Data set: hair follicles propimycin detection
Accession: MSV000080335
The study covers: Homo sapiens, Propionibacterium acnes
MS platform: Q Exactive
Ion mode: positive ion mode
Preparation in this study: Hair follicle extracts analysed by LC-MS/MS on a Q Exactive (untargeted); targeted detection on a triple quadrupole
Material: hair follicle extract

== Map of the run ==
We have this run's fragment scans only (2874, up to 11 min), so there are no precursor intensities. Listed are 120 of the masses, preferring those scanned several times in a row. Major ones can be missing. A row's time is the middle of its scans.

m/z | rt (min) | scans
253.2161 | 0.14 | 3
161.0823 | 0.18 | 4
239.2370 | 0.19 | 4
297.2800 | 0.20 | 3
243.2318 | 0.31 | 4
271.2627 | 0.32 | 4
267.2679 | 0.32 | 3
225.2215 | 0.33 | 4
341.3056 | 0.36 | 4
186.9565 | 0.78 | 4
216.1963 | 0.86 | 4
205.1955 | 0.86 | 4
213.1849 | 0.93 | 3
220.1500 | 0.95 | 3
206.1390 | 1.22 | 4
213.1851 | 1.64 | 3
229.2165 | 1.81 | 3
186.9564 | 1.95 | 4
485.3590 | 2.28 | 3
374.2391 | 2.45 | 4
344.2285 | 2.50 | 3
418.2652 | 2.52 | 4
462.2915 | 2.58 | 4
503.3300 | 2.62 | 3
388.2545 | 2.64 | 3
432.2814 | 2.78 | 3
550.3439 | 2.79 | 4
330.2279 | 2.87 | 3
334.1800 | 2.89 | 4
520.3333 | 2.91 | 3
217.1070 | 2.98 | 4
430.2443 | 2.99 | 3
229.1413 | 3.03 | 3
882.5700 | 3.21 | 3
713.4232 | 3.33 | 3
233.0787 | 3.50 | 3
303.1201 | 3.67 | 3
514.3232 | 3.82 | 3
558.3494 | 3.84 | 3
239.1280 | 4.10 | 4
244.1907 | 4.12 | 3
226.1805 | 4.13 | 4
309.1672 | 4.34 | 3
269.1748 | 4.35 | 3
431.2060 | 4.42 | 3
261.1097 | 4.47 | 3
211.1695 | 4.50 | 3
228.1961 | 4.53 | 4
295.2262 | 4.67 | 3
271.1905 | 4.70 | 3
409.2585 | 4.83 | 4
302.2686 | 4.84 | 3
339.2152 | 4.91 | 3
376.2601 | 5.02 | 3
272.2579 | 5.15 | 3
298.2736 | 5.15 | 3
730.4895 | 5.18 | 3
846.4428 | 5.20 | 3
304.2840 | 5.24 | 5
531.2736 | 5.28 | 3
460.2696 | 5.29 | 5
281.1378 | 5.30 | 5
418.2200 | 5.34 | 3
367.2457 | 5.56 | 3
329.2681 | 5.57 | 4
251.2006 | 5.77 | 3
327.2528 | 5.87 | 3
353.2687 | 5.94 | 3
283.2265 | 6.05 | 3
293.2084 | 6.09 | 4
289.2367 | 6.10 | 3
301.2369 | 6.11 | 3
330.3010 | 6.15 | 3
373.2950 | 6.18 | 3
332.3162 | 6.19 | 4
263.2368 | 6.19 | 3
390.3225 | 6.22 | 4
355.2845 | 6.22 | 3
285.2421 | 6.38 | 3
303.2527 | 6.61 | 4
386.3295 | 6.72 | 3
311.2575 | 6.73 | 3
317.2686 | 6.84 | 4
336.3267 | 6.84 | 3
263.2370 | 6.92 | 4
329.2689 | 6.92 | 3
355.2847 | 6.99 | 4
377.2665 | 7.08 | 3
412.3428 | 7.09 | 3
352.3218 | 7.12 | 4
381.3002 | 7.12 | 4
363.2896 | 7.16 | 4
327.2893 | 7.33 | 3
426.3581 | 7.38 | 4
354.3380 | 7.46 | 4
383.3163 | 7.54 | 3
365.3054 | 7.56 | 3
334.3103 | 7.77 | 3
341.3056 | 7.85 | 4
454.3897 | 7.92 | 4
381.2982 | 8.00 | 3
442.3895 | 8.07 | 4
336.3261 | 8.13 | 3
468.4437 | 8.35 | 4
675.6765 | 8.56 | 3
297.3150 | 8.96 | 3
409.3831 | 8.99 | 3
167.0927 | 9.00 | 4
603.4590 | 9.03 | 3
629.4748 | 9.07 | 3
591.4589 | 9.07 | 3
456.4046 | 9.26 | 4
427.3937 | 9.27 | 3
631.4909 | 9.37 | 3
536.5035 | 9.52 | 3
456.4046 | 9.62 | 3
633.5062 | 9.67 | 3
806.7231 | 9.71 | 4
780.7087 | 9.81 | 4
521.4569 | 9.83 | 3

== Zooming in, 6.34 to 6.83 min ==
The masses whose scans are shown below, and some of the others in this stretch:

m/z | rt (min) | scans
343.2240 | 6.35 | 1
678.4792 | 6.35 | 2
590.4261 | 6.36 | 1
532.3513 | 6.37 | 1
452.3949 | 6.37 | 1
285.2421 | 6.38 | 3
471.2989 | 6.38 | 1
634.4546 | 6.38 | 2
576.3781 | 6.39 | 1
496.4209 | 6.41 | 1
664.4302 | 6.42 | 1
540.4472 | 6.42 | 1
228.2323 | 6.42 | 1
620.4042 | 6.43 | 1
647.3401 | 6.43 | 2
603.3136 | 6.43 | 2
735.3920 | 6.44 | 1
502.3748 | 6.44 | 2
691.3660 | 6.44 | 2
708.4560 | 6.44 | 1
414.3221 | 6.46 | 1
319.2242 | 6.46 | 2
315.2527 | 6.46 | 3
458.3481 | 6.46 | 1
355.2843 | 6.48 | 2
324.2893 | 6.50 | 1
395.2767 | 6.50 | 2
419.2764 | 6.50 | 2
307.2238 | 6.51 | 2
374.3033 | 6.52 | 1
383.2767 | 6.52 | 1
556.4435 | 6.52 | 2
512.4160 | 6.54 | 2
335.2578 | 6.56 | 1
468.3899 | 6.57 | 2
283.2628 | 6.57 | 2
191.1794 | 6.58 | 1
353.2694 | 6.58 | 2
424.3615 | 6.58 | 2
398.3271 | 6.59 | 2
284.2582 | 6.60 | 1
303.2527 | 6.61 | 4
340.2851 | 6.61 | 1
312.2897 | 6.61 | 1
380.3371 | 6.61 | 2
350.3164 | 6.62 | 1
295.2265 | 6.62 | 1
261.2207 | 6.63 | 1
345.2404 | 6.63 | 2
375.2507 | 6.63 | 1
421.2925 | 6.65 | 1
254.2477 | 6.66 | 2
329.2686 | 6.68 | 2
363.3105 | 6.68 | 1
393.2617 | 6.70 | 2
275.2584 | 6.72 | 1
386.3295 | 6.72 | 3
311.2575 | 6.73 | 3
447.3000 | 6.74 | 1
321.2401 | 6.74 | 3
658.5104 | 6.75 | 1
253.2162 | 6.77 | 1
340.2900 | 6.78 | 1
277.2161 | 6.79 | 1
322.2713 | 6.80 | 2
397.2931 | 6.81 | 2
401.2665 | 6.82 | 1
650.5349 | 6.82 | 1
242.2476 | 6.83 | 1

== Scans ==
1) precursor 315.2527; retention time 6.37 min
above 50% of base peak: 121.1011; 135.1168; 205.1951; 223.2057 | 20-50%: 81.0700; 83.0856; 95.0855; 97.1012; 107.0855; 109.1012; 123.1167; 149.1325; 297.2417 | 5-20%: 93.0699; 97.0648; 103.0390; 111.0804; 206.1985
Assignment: C18H35O4+; most likely C18H34O4 as [M+H]+. No structure assigned. Likely class: Glycerolipids.
Fragment ions: 297.2417 C18H33O3+ | 223.2057 C15H27O+ | 205.1951 C15H25+ | 111.0804 C7H11O+ | 109.1012 C8H13+ | 107.0855 C8H11+ | 103.0390 C4H7O3+ | 97.1012 C7H13+ | 97.0648 C6H9O+ | 95.0855 C7H11+ | 93.0699 C7H9+ | 83.0856 C6H11+ | 81.0700 C6H9+

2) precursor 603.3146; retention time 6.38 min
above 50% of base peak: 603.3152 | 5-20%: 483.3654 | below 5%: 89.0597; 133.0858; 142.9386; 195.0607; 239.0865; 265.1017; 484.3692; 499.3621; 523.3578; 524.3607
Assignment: Losses from the precursor: SO3 to 523.3578. Fragments with one fitting formula: 89.0597 C4H9O2+.

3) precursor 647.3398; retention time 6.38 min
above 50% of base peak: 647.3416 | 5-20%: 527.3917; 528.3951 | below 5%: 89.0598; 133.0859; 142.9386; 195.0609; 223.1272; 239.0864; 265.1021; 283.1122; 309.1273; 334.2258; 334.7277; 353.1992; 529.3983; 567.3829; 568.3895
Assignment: Losses from the precursor: SO3 to 567.3829. Fragments with one fitting formula: 89.0598 C4H9O2+.

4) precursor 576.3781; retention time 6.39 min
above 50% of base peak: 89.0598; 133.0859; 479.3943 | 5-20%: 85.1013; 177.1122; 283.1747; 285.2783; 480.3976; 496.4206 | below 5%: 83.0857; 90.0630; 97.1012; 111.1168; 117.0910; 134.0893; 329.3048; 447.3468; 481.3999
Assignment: Tentatively CCCCCCCCCCCCCCOCCOCCOCCOCCOCCOCCOS(=O)(=O)O or a related isomer (C26H54O10S, [M+NH4]+).
Fragment ions: 479.3943 C26H55O7+ | 285.2783 C18H37O2+ | 283.1747 C12H27O7+ | 177.1122 C8H17O4+ | 133.0859 C6H13O3+ | 97.1012 C7H13+ | 89.0598 C4H9O2+ | 85.1013 C6H13+

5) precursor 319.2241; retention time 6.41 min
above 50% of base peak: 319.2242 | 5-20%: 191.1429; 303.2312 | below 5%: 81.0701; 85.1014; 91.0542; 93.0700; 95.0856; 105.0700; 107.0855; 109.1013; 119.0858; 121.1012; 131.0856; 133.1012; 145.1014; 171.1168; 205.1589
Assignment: Composition C18H32NaO3+; not identified further. Another ion of the same compound would help confirm this.
Fragment ions: 319.2242 C18H32NaO3+ (precursor) | 205.1589 C14H21O+ | 191.1429 C13H19O+ | 171.1168 C13H15+ | 145.1014 C11H13+ | 133.1012 C10H13+ | 131.0856 C10H11+ | 119.0858 C9H11+ | 109.1013 C8H13+ | 107.0855 C8H11+ | 105.0700 C8H9+ | 95.0856 C7H11+ | 93.0700 C7H9+ | 91.0542 C7H7+ | 85.1014 C6H13+ | 81.0701 C6H9+

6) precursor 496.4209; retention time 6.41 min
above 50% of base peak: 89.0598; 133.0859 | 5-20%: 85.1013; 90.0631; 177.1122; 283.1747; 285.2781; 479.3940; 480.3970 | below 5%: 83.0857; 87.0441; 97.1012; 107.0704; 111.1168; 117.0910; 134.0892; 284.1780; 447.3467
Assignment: Tentatively 3,6,9,12,15,18-Hexaoxadotriacontan-1-ol, CCCCCCCCCCCCCCOCCOCCOCCOCCOCCOCCO or a related isomer (C26H54O7, [M+NH4]+).
Fragment ions: 479.3940 C26H55O7+ | 283.1747 C12H27O7+ | 97.1012 C7H13+ | 85.1013 C6H13+ | 83.0857 C6H11+

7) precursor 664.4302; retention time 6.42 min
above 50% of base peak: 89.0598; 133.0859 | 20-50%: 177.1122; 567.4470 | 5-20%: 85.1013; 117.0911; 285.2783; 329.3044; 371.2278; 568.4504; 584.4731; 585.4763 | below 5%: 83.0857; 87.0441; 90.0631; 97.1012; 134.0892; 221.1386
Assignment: Tentatively CCCCCCCCCCCCCCOCCOCCOCCOCCOCCOCCOCCOCCOS(=O)(=O)O or a related isomer (C30H62O12S, [M+NH4]+).
Fragment ions: 567.4470 C30H63O9+ | 371.2278 C16H35O9+ | 329.3044 C20H41O3+ | 285.2783 C18H37O2+ | 221.1386 C10H21O5+ | 177.1122 C8H17O4+ | 133.0859 C6H13O3+ | 117.0911 C6H13O2+ | 97.1012 C7H13+ | 89.0598 C4H9O2+ | 87.0441 C4H7O2+ | 85.1013 C6H13+

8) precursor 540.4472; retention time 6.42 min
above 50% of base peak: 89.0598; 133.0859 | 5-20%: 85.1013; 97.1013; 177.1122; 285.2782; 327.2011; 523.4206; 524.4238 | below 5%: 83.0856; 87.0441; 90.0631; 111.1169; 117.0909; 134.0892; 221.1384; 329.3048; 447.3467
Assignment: Tentatively CCCCCCCCCCCCCCOCCOCCOCCOCCOCCOCCOCCO or a related isomer (C28H58O8, [M+NH4]+).
Fragment ions: 523.4206 C28H59O8+ | 327.2011 C14H31O8+ | 285.2782 C18H37O2+ | 117.0909 C6H13O2+ | 97.1013 C7H13+ | 87.0441 C4H7O2+ | 85.1013 C6H13+ | 83.0856 C6H11+

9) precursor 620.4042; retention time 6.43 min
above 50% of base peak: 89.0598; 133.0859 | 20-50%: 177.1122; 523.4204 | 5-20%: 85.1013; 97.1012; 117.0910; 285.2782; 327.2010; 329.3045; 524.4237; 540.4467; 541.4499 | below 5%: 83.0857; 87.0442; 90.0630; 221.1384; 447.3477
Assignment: Likely CCCCCCCCCCCCCCOCCOCCOCCOCCOCCOCCOCCOS(=O)(=O)O or a close isomer (C28H58O11S, [M+NH4]+).
Fragment ions: 523.4204 C28H59O8+ | 329.3045 C20H41O3+ | 327.2010 C14H31O8+ | 285.2782 C18H37O2+ | 221.1384 C10H21O5+ | 177.1122 C8H17O4+ | 133.0859 C6H13O3+ | 117.0910 C6H13O2+ | 97.1012 C7H13+ | 89.0598 C4H9O2+ | 87.0442 C4H7O2+ | 85.1013 C6H13+ | 83.0857 C6H11+

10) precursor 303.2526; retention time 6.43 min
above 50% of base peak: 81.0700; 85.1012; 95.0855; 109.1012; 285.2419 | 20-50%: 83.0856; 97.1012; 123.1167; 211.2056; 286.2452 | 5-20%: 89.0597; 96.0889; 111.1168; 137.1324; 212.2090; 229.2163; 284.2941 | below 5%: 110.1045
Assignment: Tentative: MG 14:0 (C17H34O4, [M+H]+). The spectrum gives chain length, not branching or attachment site.
Fragment ions: 285.2419 C17H33O3+ | 229.2163 C14H29O2+ | 211.2056 C14H27O+ | 137.1324 C10H17+ | 111.1168 C8H15+ | 109.1012 C8H13+ | 97.1012 C7H13+ | 95.0855 C7H11+ | 85.1012 C6H13+ | 83.0856 C6H11+ | 81.0700 C6H9+

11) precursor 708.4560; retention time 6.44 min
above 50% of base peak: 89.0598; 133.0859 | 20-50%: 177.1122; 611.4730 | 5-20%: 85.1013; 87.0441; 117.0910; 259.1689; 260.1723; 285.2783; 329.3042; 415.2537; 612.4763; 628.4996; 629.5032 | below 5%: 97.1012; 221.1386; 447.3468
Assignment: C32H70NO13S+; most likely C32H66O13S as [M+NH4]+. No structure assigned.
Ranked candidates for C32H66O13S [M+NH4]+: CCCCCCCCCCCCCCOCCOCCOCCOCCOCCOCCOCCOCCOCCOS(=O)(=O)O (0.50) | not listed (0.50)
Fragment ions: 611.4730 C32H67O10+ | 415.2537 C18H39O10+ | 329.3042 C20H41O3+ | 285.2783 C18H37O2+ | 259.1689 C17H23O2+ | 221.1386 C10H21O5+ | 177.1122 C8H17O4+ | 133.0859 C6H13O3+ | 117.0910 C6H13O2+ | 97.1012 C7H13+ | 89.0598 C4H9O2+ | 87.0441 C4H7O2+ | 85.1013 C6H13+

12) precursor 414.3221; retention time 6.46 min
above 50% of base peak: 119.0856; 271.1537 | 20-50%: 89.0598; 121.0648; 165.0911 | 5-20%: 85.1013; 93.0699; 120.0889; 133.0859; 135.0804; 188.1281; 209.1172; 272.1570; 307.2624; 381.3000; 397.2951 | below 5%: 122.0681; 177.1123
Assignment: C23H44NO5+; most likely C23H40O5 as [M+NH4]+. No structure assigned.
Ranked candidates for C23H40O5 [M+NH4]+: nonoxynol 4, CCCCCCCCCc1ccc(OCCOCCOCCOCCO)cc1 (0.08) | CCCCCCC(C)(C)c1ccc(OCCOCCOCCOCCO)cc1 (0.05) | not listed (0.87)
Fragment ions: 397.2951 C23H41O5+ | 307.2624 C20H35O2+ | 271.1537 C14H23O5+ | 209.1172 C12H17O3+ | 188.1281 C9H18NO3+ | 165.0911 C10H13O2+ | 135.0804 C9H11O+ | 121.0648 C8H9O+ | 119.0856 C9H11+ | 93.0699 C7H9+ | 85.1013 C6H13+

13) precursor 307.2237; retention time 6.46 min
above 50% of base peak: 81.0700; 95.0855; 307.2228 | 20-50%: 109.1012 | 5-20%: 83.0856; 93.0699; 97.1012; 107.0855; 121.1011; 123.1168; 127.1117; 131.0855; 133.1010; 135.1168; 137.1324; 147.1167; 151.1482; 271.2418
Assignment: Composition C17H32NaO3+; not identified further. Another ion of the same compound would help confirm this.
Fragment ions: 307.2228 C17H32NaO3+ (precursor) | 151.1482 C11H19+ | 147.1167 C11H15+ | 137.1324 C10H17+ | 133.1010 C10H13+ | 131.0855 C10H11+ | 127.1117 C8H15O+ | 109.1012 C8H13+ | 107.0855 C8H11+ | 97.1012 C7H13+ | 95.0855 C7H11+ | 93.0699 C7H9+ | 83.0856 C6H11+ | 81.0700 C6H9+

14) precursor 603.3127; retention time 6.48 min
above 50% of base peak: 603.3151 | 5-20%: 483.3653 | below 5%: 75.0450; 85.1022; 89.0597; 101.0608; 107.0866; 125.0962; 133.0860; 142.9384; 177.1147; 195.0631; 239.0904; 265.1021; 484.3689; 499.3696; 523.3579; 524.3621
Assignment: Comes out with scan 4, and the two masses fit one molecule, C26H54O10S, as [M+NH4]+ there and [M+2Na-H]+ here. Without that clue: Losses from the precursor: SO3 to 523.3579. Fragments with one fitting formula: 89.0597 C4H9O2+, 85.1022 C6H13+. Often a marker: 89.0597 (polyethylene glycol unit); isomers are possible.

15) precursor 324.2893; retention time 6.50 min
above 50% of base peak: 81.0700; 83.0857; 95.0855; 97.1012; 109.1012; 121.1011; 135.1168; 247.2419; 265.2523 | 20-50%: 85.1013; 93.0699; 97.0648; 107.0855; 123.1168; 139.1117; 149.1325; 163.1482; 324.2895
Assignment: Composition C20H38NO2+; not identified further.
Fragment ions: 324.2895 C20H38NO2+ (precursor) | 265.2523 C18H33O+ | 247.2419 C18H31+ | 163.1482 C12H19+ | 139.1117 C9H15O+ | 109.1012 C8H13+ | 107.0855 C8H11+ | 97.1012 C7H13+ | 97.0648 C6H9O+ | 95.0855 C7H11+ | 93.0699 C7H9+ | 85.1013 C6H13+ | 83.0857 C6H11+ | 81.0700 C6H9+

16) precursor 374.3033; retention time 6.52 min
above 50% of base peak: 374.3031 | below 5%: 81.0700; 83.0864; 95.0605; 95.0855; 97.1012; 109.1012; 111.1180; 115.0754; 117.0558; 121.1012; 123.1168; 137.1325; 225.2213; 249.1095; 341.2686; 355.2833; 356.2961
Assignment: Fragments with one fitting formula: 137.1325 C10H17+, 109.1012 C8H13+, 97.1012 C7H13+, 95.0855 C7H11+, 95.0605 C5H7N2+, 83.0864 C6H11+, 81.0700 C6H9+.

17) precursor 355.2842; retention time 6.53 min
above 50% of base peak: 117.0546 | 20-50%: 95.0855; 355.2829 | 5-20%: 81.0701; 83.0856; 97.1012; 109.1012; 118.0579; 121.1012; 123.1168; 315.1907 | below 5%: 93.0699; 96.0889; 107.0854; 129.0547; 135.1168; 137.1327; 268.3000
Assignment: Composition C21H39O4+; not identified further.
Fragment ions: 355.2829 C21H39O4+ (precursor) | 129.0547 C6H9O3+ | 117.0546 C5H9O3+ | 109.1012 C8H13+ | 107.0854 C8H11+ | 97.1012 C7H13+ | 95.0855 C7H11+ | 93.0699 C7H9+ | 83.0856 C6H11+ | 81.0701 C6H9+

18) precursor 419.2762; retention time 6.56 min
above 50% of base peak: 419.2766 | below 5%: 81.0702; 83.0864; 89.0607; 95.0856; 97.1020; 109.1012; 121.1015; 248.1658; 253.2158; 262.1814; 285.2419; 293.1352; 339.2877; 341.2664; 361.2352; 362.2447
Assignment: Elutes with scan 12, and together they fit one molecule, C23H40O5, as [M+NH4]+ there and [M+Na]+ here. So this ion is probably C23H40NaO5+.
Fragment ions: 419.2766 C23H40NaO5+ (precursor) | 361.2352 C20H34NaO4+ | 293.1352 C14H22NaO5+ | 285.2419 C17H33O3+ | 253.2158 C16H29O2+ | 109.1012 C8H13+ | 97.1020 C7H13+ | 95.0856 C7H11+ | 83.0864 C6H11+ | 81.0702 C6H9+

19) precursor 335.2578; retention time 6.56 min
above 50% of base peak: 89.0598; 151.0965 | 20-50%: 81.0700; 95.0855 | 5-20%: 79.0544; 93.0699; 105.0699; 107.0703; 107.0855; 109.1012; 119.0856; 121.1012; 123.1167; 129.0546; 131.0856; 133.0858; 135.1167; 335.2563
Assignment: Composition C21H35O3+; not identified further.
Fragment ions: 335.2563 C21H35O3+ (precursor) | 131.0856 C10H11+ | 129.0546 C6H9O3+ | 119.0856 C9H11+ | 109.1012 C8H13+ | 107.0855 C8H11+ | 107.0703 C4H11O3+ | 105.0699 C8H9+ | 95.0855 C7H11+ | 93.0699 C7H9+ | 81.0700 C6H9+ | 79.0544 C6H7+

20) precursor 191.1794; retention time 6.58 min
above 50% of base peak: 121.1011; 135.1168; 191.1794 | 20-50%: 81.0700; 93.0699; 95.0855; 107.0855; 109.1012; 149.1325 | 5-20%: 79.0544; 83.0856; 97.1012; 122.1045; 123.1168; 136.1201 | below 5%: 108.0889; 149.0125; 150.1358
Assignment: Composition C14H23+; not identified further.
Fragment ions: 191.1794 C14H23+ (precursor) | 109.1012 C8H13+ | 107.0855 C8H11+ | 97.1012 C7H13+ | 95.0855 C7H11+ | 93.0699 C7H9+ | 83.0856 C6H11+ | 81.0700 C6H9+ | 79.0544 C6H7+

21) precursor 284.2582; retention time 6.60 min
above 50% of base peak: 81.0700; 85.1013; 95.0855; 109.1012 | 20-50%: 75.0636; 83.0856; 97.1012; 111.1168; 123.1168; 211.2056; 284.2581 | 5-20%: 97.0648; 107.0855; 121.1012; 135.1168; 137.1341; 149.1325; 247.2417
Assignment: Composition C17H34NO2+; not identified further.
Fragment ions: 284.2581 C17H34NO2+ (precursor) | 211.2056 C14H27O+ | 111.1168 C8H15+ | 109.1012 C8H13+ | 107.0855 C8H11+ | 97.1012 C7H13+ | 97.0648 C6H9O+ | 95.0855 C7H11+ | 85.1013 C6H13+ | 83.0856 C6H11+ | 81.0700 C6H9+

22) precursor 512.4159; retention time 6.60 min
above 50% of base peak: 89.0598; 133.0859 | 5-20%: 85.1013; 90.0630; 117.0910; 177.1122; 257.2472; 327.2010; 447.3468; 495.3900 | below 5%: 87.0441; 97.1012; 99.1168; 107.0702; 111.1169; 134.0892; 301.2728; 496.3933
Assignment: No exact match. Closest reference: Polidocanol, CCCCCCCCCCCCOCCOCCOCCOCCOCCOCCOCCOCCOCCO ([M+NH4]+ 600.4681), shifted by -88.0524 (-C4H8O2). Ion C26H58NO8+, neutral C26H54O8. The link is tentative.
Fragment ions: 495.3900 C26H55O8+ | 327.2010 C14H31O8+ | 257.2472 C16H33O2+ | 177.1122 C8H17O4+ | 133.0859 C6H13O3+ | 117.0910 C6H13O2+ | 111.1169 C8H15+ | 107.0702 C4H11O3+ | 99.1168 C7H15+ | 97.1012 C7H13+ | 89.0598 C4H9O2+ | 87.0441 C4H7O2+ | 85.1013 C6H13+

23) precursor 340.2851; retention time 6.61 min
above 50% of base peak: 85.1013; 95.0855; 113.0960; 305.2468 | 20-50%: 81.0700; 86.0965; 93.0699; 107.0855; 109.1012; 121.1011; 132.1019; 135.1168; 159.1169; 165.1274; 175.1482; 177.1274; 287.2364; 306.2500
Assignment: Composition C20H38NO3+; not identified further.
Fragment ions: 305.2468 C20H33O2+ | 287.2364 C20H31O+ | 177.1274 C12H17O+ | 175.1482 C13H19+ | 165.1274 C11H17O+ | 159.1169 C12H15+ | 113.0960 C7H13O+ | 109.1012 C8H13+ | 107.0855 C8H11+ | 95.0855 C7H11+ | 93.0699 C7H9+ | 85.1013 C6H13+ | 81.0700 C6H9+

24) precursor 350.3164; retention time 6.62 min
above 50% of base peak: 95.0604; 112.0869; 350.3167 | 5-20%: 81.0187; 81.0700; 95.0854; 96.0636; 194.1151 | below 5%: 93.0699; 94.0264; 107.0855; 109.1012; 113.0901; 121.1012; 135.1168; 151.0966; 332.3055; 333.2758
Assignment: C21H40N3O+; most likely C21H39N3O as [M+H]+. No structure assigned.
Fragment ions: 350.3167 C21H40N3O+ (precursor) | 112.0869 C5H10N3+ | 109.1012 C8H13+ | 95.0854 C7H11+ | 95.0604 C5H7N2+ | 81.0700 C6H9+

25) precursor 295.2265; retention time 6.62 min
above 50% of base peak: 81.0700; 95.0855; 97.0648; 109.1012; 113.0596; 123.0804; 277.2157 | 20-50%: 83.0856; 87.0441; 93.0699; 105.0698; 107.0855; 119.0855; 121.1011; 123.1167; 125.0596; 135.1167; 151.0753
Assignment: Composition C18H31O3+; not identified further.
Fragment ions: 277.2157 C18H29O2+ | 151.0753 C9H11O2+ | 125.0596 C7H9O2+ | 123.0804 C8H11O+ | 119.0855 C9H11+ | 113.0596 C6H9O2+ | 109.1012 C8H13+ | 107.0855 C8H11+ | 105.0698 C8H9+ | 97.0648 C6H9O+ | 95.0855 C7H11+ | 93.0699 C7H9+ | 87.0441 C4H7O2+ | 83.0856 C6H11+ | 81.0700 C6H9+

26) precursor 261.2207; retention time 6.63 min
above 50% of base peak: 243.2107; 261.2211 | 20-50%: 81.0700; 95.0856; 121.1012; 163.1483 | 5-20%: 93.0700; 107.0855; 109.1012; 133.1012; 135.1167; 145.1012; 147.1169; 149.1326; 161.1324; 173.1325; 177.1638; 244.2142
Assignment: Composition C18H29O+; not identified further. Likely class: Fatty Acyls.
Fragment ions: 261.2211 C18H29O+ (precursor) | 243.2107 C18H27+ | 177.1638 C13H21+ | 173.1325 C13H17+ | 163.1483 C12H19+ | 161.1324 C12H17+ | 147.1169 C11H15+ | 145.1012 C11H13+ | 133.1012 C10H13+ | 109.1012 C8H13+ | 107.0855 C8H11+ | 95.0856 C7H11+ | 93.0700 C7H9+ | 81.0700 C6H9+

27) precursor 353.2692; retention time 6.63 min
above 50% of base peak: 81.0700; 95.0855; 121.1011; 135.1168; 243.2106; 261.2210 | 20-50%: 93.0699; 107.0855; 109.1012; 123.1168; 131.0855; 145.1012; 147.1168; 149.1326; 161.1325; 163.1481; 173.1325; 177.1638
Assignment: Lipid MG 18:3 (C21H36O4, [M+H]+); chains and positions are not fixed.
Fragment ions: 261.2210 C18H29O+ | 243.2106 C18H27+ | 177.1638 C13H21+ | 173.1325 C13H17+ | 163.1481 C12H19+ | 161.1325 C12H17+ | 147.1168 C11H15+ | 145.1012 C11H13+ | 131.0855 C10H11+ | 109.1012 C8H13+ | 107.0855 C8H11+ | 95.0855 C7H11+ | 93.0699 C7H9+ | 81.0700 C6H9+

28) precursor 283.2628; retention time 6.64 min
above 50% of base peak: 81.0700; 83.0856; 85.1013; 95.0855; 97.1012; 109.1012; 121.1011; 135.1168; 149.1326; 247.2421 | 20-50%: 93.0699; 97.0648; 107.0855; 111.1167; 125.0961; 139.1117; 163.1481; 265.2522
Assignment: [M+H]+ of C18H34O2. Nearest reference: FA 18:1; the fit is partial.
Fragment ions: 265.2522 C18H33O+ | 247.2421 C18H31+ | 139.1117 C9H15O+ | 125.0961 C8H13O+ | 111.1167 C8H15+ | 109.1012 C8H13+ | 107.0855 C8H11+ | 97.1012 C7H13+ | 97.0648 C6H9O+ | 95.0855 C7H11+

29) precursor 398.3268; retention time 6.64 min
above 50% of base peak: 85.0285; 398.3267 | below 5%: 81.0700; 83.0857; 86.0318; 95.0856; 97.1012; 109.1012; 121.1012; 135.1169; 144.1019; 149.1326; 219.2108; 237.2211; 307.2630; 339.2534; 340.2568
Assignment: C23H44NO4+; most likely C23H44NO4 as [M]+. No structure assigned. Likely class: Fatty Acyls.
Fragment ions: 398.3267 C23H44NO4+ (precursor) | 339.2534 C20H35O4+ | 85.0285 C4H5O2+

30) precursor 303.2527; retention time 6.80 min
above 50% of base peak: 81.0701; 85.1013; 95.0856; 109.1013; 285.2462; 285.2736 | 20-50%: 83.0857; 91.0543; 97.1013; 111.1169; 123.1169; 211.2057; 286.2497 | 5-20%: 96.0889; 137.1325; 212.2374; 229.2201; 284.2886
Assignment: Likely the lipid MG 14:0 (C17H34O4, [M+H]+).
Fragment ions: 211.2057 C14H27O+ | 137.1325 C10H17+ | 111.1169 C8H15+ | 109.1013 C8H13+ | 97.1013 C7H13+ | 95.0856 C7H11+ | 91.0543 C7H7+ | 85.1013 C6H13+ | 83.0857 C6H11+ | 81.0701 C6H9+

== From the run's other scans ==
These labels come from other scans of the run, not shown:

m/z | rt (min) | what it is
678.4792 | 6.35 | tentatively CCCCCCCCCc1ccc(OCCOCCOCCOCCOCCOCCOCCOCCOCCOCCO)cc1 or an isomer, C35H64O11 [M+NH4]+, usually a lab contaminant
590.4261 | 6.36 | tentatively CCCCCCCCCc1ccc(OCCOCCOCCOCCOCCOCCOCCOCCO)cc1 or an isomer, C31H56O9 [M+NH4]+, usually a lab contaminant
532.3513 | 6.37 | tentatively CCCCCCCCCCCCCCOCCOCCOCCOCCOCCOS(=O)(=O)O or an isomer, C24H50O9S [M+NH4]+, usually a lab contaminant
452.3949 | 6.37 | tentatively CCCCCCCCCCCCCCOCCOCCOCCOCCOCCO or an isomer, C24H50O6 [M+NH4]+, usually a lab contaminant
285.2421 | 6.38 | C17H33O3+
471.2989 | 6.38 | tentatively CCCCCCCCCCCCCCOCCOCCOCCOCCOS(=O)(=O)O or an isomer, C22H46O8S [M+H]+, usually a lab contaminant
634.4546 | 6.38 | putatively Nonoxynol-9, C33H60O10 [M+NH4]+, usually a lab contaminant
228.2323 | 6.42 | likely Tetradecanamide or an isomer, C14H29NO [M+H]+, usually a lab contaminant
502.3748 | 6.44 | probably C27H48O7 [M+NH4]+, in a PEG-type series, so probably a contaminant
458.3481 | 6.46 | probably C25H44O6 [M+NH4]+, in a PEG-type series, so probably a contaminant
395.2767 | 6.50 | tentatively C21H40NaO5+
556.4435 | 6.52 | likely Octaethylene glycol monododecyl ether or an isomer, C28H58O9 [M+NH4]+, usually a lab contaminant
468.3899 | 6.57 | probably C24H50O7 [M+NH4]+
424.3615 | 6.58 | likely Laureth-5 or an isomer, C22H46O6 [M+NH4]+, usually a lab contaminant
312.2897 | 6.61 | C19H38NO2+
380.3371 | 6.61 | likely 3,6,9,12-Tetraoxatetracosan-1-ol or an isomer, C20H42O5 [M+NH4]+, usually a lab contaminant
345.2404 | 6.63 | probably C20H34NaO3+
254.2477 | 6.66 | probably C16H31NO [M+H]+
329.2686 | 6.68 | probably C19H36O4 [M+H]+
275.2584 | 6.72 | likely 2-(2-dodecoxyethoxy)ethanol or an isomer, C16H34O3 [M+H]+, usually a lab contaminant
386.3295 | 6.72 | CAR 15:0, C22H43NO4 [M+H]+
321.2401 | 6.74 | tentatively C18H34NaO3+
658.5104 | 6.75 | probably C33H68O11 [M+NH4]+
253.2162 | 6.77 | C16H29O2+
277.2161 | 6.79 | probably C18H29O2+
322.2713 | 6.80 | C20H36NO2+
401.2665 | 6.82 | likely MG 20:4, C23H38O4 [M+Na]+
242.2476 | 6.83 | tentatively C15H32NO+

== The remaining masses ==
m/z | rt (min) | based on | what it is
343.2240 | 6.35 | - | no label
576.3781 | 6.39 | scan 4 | tentatively CCCCCCCCCCCCCCOCCOCCOCCOCCOCCOCCOS(=O)(=O)O or an isomer, C26H54O10S [M+NH4]+, usually a lab contaminant
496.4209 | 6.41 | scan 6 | tentatively 3,6,9,12,15,18-Hexaoxadotriacontan-1-ol or an isomer, C26H54O7 [M+NH4]+, usually a lab contaminant
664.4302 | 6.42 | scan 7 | tentatively CCCCCCCCCCCCCCOCCOCCOCCOCCOCCOCCOCCOCCOS(=O)(=O)O or an isomer, C30H62O12S [M+NH4]+, usually a lab contaminant
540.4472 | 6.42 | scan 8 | tentatively CCCCCCCCCCCCCCOCCOCCOCCOCCOCCOCCOCCO or an isomer, C28H58O8 [M+NH4]+, usually a lab contaminant
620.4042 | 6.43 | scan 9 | likely CCCCCCCCCCCCCCOCCOCCOCCOCCOCCOCCOCCOS(=O)(=O)O or an isomer, C28H58O11S [M+NH4]+, usually a lab contaminant
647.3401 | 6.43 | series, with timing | probably [M+2Na-H]+ of the molecule that gives 620.4042 (C28H58O11S), usually a lab contaminant
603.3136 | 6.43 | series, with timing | probably [M+2Na-H]+ of the molecule that gives 576.3781 (tentatively CCCCCCCCCCCCCCOCCOCCOCCOCCOCCOCCOS(=O)(=O)O or an isomer), usually a lab contaminant
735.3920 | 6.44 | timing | probably [M+2Na-H]+ of the molecule that gives 708.4560 (C32H66O13S), in a PEG-type series, so probably a contaminant
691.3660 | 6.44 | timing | probably [M+2Na-H]+ of the molecule that gives 664.4302 (C30H62O12S), usually a lab contaminant
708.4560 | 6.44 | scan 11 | probably C32H66O13S [M+NH4]+, in a PEG-type series, so probably a contaminant
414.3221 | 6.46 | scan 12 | probably C23H40O5 [M+NH4]+, in a PEG-type series, so probably a contaminant
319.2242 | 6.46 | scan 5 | probably C18H32NaO3+
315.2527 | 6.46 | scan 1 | probably C18H34O4 [M+H]+
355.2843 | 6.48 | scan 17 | C21H39O4+
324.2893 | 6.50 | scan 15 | C20H38NO2+
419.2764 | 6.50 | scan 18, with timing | probably [M+Na]+ of the molecule that gives 414.3221 (C23H40O5), in a PEG-type series, so probably a contaminant
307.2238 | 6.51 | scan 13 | probably C17H32NaO3+
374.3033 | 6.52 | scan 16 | no label
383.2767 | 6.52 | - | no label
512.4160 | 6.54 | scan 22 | probably C26H54O8 [M+NH4]+
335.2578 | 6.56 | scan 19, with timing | probably [M+H-H2O]+ of the molecule that gives 353.2694 (MG 18:3)
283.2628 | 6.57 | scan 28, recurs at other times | tentatively FA 18:1 or an isomer, C18H34O2 [M+H]+ (perhaps background, or a peak's tail)
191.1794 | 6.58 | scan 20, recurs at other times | C14H23+ (perhaps background, or a peak's tail)
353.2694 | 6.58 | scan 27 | MG 18:3, C21H36O4 [M+H]+
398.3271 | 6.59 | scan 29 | probably C23H44NO4 [M]+
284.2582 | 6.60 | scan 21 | C17H34NO2+
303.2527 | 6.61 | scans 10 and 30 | likely MG 14:0, C17H34O4 [M+H]+
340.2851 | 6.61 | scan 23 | C20H38NO3+
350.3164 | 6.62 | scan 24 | probably C21H39N3O [M+H]+
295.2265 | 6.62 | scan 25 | C18H31O3+
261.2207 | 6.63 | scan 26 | C18H29O+
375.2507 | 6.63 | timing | probably [M+Na]+ of the molecule that gives 353.2694 (MG 18:3)
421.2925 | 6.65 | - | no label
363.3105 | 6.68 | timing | probably [M+H]+ of the molecule that gives 380.3371 (likely 3,6,9,12-Tetraoxatetracosan-1-ol or an isomer), usually a lab contaminant
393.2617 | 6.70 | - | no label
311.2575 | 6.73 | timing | probably [M+H-H2O]+ of the molecule that gives 329.2686 (C19H36O4)
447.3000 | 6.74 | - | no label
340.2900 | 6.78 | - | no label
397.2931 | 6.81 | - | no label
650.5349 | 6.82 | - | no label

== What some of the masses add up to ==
- At 6.39 min, 2 masses probably come from one molecule, tentatively CCCCCCCCCCCCCCOCCOCCOCCOCCOCCOCCOS(=O)(=O)O or an isomer (C26H54O10S), usually a lab contaminant: 576.3781 [M+NH4]+ and 603.3136 [M+2Na-H]+.
- At 6.42 min, 2 masses probably come from one molecule, tentatively CCCCCCCCCCCCCCOCCOCCOCCOCCOCCOCCOCCOCCOS(=O)(=O)O or an isomer (C30H62O12S), usually a lab contaminant: 664.4302 [M+NH4]+ and 691.3660 [M+2Na-H]+.
- At 6.43 min, 2 masses probably come from one molecule, likely CCCCCCCCCCCCCCOCCOCCOCCOCCOCCOCCOCCOS(=O)(=O)O or an isomer (C28H58O11S), usually a lab contaminant: 620.4042 [M+NH4]+ and 647.3401 [M+2Na-H]+.
- At 6.44 min, 2 masses probably come from one molecule, C32H66O13S, in a PEG-type series, so probably a contaminant: 708.4560 [M+NH4]+ and 735.3920 [M+2Na-H]+.
- At 6.46 min, 2 masses probably come from one molecule, C23H40O5, in a PEG-type series, so probably a contaminant: 414.3221 [M+NH4]+ and 419.2764 [M+Na]+.
- At 6.58 min, 3 masses probably come from one molecule, MG 18:3 (C21H36O4): 353.2694 [M+H]+, 375.2507 [M+Na]+ and 335.2578 [M+H-H2O]+.
- At 6.61 min, 2 masses probably come from one molecule, likely 3,6,9,12-Tetraoxatetracosan-1-ol or an isomer (C20H42O5), usually a lab contaminant: 380.3371 [M+NH4]+ and 363.3105 [M+H]+.
- At 6.68 min, 2 masses probably come from one molecule, C19H36O4: 329.2686 [M+H]+ and 311.2575 [M+H-H2O]+.